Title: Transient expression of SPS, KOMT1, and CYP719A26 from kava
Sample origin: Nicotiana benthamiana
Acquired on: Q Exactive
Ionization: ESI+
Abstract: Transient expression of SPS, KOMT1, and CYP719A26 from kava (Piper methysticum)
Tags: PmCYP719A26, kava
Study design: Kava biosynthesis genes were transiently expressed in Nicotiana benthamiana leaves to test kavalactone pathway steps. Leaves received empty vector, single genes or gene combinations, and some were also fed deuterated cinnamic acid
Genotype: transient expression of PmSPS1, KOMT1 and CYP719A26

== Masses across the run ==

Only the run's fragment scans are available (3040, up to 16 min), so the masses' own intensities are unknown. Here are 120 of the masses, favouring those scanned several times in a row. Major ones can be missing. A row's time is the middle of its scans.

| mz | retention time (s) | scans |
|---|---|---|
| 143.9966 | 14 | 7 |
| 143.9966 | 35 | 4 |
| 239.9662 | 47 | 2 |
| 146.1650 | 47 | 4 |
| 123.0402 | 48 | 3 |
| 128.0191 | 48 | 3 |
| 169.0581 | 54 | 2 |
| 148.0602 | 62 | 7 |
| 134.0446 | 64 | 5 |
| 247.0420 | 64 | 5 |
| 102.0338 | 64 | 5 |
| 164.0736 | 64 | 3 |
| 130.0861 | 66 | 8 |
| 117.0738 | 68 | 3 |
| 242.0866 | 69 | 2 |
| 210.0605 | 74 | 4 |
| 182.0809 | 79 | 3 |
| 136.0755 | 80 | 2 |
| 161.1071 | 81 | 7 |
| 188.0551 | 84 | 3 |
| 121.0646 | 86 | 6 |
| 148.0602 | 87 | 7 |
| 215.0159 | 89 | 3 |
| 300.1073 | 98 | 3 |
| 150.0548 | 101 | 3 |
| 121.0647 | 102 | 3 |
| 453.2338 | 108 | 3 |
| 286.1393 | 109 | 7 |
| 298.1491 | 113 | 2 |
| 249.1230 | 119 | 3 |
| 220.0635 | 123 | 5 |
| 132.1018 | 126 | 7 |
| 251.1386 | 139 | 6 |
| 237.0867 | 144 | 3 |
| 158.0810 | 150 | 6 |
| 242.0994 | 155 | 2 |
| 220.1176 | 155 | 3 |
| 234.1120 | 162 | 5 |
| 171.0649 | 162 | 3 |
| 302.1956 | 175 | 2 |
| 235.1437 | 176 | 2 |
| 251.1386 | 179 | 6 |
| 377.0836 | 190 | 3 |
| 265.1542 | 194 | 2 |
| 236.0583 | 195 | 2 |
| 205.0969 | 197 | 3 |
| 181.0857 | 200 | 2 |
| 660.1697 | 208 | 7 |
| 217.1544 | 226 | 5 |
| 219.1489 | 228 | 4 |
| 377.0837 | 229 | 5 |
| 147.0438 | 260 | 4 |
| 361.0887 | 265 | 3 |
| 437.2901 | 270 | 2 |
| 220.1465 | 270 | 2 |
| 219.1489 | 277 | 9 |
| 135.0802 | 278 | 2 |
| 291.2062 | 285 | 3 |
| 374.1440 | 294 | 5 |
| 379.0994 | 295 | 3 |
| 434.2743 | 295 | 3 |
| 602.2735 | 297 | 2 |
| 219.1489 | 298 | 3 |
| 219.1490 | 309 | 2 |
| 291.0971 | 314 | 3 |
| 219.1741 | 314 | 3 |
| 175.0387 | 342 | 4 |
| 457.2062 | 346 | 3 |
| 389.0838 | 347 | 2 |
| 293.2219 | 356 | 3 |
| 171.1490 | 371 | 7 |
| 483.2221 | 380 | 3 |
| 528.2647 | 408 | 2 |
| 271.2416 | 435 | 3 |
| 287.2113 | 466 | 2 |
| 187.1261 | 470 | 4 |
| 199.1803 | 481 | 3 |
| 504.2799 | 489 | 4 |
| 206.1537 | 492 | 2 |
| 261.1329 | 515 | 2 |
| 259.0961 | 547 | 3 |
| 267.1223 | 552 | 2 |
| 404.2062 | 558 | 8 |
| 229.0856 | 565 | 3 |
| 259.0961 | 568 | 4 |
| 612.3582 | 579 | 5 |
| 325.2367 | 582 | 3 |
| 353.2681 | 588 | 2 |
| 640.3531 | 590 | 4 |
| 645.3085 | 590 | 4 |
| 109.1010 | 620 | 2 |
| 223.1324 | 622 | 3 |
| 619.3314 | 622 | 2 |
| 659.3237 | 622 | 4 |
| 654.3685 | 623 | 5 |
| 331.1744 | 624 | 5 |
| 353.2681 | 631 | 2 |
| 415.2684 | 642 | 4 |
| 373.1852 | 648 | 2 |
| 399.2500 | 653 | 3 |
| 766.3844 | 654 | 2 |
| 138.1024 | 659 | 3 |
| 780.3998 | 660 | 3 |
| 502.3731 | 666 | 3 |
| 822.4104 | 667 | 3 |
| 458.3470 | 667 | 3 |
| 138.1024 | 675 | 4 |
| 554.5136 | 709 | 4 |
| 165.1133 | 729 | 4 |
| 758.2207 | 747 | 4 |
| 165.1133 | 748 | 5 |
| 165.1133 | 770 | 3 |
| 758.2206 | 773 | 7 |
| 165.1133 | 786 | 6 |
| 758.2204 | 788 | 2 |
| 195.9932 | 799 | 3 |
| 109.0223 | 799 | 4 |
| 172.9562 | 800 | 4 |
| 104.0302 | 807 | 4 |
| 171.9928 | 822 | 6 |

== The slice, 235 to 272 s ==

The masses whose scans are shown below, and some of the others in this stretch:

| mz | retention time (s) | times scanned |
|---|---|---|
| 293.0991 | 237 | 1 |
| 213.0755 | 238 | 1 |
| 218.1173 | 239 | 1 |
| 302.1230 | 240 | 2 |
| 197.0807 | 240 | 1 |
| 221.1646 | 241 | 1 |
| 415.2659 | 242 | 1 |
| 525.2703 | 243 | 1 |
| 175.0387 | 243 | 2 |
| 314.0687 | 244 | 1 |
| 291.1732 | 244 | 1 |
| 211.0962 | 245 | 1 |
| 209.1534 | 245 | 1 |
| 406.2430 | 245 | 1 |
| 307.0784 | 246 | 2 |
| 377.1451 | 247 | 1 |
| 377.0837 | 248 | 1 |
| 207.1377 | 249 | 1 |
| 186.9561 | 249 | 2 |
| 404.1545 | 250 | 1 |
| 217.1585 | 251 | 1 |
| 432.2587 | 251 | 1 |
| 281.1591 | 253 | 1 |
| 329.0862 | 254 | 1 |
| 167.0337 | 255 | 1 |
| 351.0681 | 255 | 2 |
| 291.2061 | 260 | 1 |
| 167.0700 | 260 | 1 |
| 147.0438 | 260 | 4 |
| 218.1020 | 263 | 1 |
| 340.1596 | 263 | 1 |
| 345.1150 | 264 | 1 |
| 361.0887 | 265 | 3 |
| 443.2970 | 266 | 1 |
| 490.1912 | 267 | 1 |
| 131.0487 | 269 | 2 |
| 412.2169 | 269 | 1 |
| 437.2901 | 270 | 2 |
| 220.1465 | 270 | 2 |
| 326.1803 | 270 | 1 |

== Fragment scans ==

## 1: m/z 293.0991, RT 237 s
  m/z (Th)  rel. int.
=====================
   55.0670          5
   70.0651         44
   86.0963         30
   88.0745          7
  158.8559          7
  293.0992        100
By mass alone: 86.0963 C5H12N+, 70.0651 C4H8N+. Often a marker: 86.0963 (leucine or isoleucine immonium), 70.0651 (proline immonium); isomers are possible. Formula: undetermined. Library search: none.

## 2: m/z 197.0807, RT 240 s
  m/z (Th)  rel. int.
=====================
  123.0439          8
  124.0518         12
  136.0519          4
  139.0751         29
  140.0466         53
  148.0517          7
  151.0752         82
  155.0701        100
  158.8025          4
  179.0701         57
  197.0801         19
C10H13O4+; most likely C10H12O4 as [M+H]+. No structure assigned.
Structure candidates for C10H12O4 [M+H]+, most likely first:
- COc1cc(O)c(C(C)=O)cc1OC (0.15)
- COc1ccc(C(=O)CO)cc1OC (0.09)
- Xanthoxylin, COc1cc(O)c(C(C)=O)c(OC)c1 (0.03)
- not listed (0.73)

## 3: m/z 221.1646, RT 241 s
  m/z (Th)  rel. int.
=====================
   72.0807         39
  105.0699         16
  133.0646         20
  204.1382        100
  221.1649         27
C13H21N2O+; most likely C13H20N2O as [M+H]+. No structure assigned.

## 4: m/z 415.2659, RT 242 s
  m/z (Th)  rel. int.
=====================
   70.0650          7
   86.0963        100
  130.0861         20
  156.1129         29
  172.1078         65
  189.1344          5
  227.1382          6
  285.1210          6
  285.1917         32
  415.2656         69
Fragment formulas: 285.1917 C13H25N4O3+, 172.1078 C7H14N3O2+, 86.0963 C5H12N+. C18H35N6O5+; most likely C18H34N6O5 as [M+H]+. No structure assigned. Class: Polypeptides.

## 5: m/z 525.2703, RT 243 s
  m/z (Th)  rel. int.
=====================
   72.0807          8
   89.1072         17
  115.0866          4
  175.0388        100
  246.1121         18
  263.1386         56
Ion formula C28H37N4O6+; adduct and structure open. Class: Cinnamic acids and derivatives.

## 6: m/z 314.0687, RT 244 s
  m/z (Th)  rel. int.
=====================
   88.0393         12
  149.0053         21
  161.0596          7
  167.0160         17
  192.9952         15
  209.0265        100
C13H16NO6S+; most likely C13H15NO6S as [M+H]+. No structure assigned.

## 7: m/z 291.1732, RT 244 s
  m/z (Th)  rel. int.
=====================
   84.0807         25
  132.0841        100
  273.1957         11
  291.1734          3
C13H27N2O3S+; most likely C13H26N2O3S as [M+H]+. No structure assigned. Class: Carboxylic acids and derivatives.

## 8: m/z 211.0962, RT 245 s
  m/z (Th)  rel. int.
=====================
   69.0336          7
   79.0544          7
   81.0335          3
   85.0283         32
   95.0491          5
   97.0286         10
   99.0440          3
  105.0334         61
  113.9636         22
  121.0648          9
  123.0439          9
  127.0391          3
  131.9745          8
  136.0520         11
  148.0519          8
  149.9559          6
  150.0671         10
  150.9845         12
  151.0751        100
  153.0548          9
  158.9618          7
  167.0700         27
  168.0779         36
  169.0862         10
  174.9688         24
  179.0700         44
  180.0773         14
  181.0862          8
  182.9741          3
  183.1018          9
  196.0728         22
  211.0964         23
Ion formula C11H15O4+; adduct and structure open.

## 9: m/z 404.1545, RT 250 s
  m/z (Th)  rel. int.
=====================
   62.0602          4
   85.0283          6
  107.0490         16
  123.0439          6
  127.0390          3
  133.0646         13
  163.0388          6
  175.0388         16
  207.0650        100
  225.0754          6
Peaks explained: 207.0650 C11H11O4+, 175.0388 C10H7O3+, 133.0646 C9H9O+, 107.0490 C7H7O+. [M+NH4]+ of C17H22O10; a weak lead is Sinapic acid O-glucoside, COc1cc(C=CC(=O)O)cc(OC)c1OC1OC(CO)C(O)C(O)C1O or something close to it. Class: Organooxygen compounds.
Structure candidates for C17H22O10 [M+NH4]+, most likely first:
- Sinapic acid O-glucoside, COc1cc(C=CC(=O)O)cc(OC)c1OC1OC(CO)C(O)C(O)C1O (0.44)
- Sinapoylhexoside, COc1cc(C=CC(=O)OC2OC(CO)C(O)C(O)C2O)cc(OC)c1O (0.40)
- not listed (0.16)

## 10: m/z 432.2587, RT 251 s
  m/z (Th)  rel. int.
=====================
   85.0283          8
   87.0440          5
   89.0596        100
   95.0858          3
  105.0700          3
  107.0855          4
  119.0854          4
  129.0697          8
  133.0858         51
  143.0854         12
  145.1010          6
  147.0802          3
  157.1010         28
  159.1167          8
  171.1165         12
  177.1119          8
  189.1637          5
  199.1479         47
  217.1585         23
Ion formula probably C21H38NO8+.

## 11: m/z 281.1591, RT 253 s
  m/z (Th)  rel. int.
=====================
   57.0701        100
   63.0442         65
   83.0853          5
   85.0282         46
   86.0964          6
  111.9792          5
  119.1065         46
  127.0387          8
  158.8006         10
C12H25O7+; most likely C12H24O7 as [M+H]+. No structure assigned. Class: Organooxygen compounds.
Structure candidates for C12H24O7 [M+H]+, most likely first:
- 2-(2-butoxyethoxy)-6-(hydroxymethyl)oxane-3,4,5-triol, CCCCOCCOC1OC(CO)C(O)C(O)C1O (in silico) (0.22)
- not listed (0.78)

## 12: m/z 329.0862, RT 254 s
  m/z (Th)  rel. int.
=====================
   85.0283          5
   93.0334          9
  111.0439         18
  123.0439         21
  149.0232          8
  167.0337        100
Assigned ions: 167.0337 C8H7O4+, 123.0439 C7H7O2+. Ion formula C14H17O9+; adduct and structure open. Class: Organooxygen compounds.

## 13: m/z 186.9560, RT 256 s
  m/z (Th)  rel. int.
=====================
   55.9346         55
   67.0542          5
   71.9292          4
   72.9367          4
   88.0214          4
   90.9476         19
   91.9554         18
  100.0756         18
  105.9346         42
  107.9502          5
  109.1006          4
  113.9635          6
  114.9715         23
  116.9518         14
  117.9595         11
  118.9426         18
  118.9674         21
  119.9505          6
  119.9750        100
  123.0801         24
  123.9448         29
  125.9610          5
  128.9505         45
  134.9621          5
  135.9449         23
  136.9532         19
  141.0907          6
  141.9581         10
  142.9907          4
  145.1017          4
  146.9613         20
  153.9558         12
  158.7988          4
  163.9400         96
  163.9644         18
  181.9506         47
Likely inorganic or metal-containing ion.

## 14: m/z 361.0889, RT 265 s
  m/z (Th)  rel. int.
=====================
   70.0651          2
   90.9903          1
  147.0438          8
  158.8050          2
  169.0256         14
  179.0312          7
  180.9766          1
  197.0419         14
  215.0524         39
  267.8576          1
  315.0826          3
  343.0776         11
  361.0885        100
Peaks explained: 343.0776 C16H16NaO7+, 215.0524 C7H12NaO6+, 197.0419 C7H10NaO5+, 179.0312 C7H8NaO4+, 169.0256 C9H6NaO2+, 147.0438 C9H7O2+. [M+Na]+, C16H18O8, O=C(C=Cc1ccc(O)cc1)OC1CC(O)(C(=O)O)CC(O)C1O, 1,3,4-trihydroxy-5-[(E)-3-(4-hydroxyphenyl)prop-2-enoyl]oxycyclohexane-1-carboxylic acid [level 2]. Compound class: Organooxygen compounds.

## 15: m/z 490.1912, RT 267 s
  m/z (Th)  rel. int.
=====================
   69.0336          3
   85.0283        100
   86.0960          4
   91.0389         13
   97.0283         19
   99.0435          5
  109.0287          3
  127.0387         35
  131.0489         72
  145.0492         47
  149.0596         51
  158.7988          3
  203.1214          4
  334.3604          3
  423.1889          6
C21H32NO12+; most likely C21H28O12 as [M+NH4]+. No structure assigned. Class: Cinnamic acids and derivatives.
Structure candidates for C21H28O12 [M+NH4]+, most likely first:
- 1-O-Cinnamoyl-gentiobiose, O=C(C=Cc1ccccc1)OC1OC(COC2OC(CO)C(O)C(O)C2O)C(O)C(O)C1O (0.18)
- not listed (0.82)

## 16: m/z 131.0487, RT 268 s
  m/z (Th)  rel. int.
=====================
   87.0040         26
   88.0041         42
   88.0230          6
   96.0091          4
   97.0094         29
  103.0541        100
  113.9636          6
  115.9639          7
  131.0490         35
Ion formula C9H7O+; adduct and structure open. May be an in-source fragment.

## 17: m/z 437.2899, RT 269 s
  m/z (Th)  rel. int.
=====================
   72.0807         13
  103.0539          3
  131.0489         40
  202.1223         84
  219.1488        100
Ion formula C26H37N4O2+; adduct and structure open.

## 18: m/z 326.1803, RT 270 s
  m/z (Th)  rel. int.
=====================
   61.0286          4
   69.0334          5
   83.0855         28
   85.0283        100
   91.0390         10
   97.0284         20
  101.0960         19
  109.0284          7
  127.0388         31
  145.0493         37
Assigned product ions: 145.0493 C6H9O4+, 127.0388 C6H7O3+, 101.0960 C6H13O+, 97.0284 C5H5O2+, 85.0283 C4H5O2+, 83.0855 C6H11+. C13H28NO8+; most likely C13H24O8 as [M+NH4]+. No structure assigned. Class: Fatty Acyls.

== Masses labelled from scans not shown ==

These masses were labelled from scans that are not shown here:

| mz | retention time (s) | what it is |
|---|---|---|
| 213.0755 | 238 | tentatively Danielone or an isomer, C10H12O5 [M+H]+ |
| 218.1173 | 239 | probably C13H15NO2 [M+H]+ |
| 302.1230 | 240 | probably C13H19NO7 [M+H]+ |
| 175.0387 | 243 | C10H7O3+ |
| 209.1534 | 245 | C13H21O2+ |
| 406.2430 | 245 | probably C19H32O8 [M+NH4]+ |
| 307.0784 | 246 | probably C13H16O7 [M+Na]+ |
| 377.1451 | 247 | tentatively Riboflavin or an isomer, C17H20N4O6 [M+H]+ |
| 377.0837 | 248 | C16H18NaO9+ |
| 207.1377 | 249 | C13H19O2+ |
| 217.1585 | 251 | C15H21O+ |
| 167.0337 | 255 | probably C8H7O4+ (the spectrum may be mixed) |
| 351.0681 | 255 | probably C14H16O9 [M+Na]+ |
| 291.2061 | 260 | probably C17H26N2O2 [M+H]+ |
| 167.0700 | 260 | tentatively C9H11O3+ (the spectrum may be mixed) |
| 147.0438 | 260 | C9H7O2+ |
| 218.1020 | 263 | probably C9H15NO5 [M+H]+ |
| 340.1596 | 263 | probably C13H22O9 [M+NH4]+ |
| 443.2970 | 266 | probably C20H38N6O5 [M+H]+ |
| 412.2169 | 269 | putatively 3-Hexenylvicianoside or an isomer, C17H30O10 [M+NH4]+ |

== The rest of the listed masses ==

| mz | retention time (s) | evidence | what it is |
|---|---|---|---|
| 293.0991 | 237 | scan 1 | unassigned |
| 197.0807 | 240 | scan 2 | probably C10H12O4 [M+H]+ |
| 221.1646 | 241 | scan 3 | probably C13H20N2O [M+H]+ |
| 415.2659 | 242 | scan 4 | probably C18H34N6O5 [M+H]+ |
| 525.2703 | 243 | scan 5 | C28H37N4O6+ |
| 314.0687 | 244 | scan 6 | probably C13H15NO6S [M+H]+ |
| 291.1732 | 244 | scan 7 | probably C13H26N2O3S [M+H]+ |
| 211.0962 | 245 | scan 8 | C11H15O4+ |
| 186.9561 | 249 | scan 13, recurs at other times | probably an inorganic or metal-containing ion (perhaps background, or a peak's tail) |
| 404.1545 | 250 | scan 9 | tentatively Sinapic acid O-glucoside or an isomer, C17H22O10 [M+NH4]+ |
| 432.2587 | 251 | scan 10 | tentatively C21H38NO8+ |
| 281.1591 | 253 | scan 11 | probably C12H24O7 [M+H]+ |
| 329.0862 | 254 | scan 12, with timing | probably [M+H]+ of the molecule that gives 351.0681 (C14H16O9) |
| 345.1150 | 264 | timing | probably [M+Na]+ of the molecule that gives 340.1596 (C13H22O9) |
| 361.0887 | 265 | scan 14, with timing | putatively 1,3,4-trihydroxy-5-[(E)-3-(4-hydroxyphenyl)prop-2-enoyl]oxycyclohexane-1-carboxylic acid, C16H18O8 [M+Na]+, though it may just be [M+K]+ of the molecule that gives 340.1596 (C13H22O9) |
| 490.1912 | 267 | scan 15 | probably C21H28O12 [M+NH4]+ |
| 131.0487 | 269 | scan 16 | C9H7O+ |
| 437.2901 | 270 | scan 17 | C26H37N4O2+ |
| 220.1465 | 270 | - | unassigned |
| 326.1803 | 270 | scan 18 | probably C13H24O8 [M+NH4]+ |

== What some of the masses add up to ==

- At 255 s, 2 masses probably come from one molecule, C14H16O9: 351.0681 [M+Na]+ and 329.0862 [M+H]+.
- At 263 s, 2 masses probably come from one molecule, C13H22O9: 340.1596 [M+NH4]+ and 345.1150 [M+Na]+.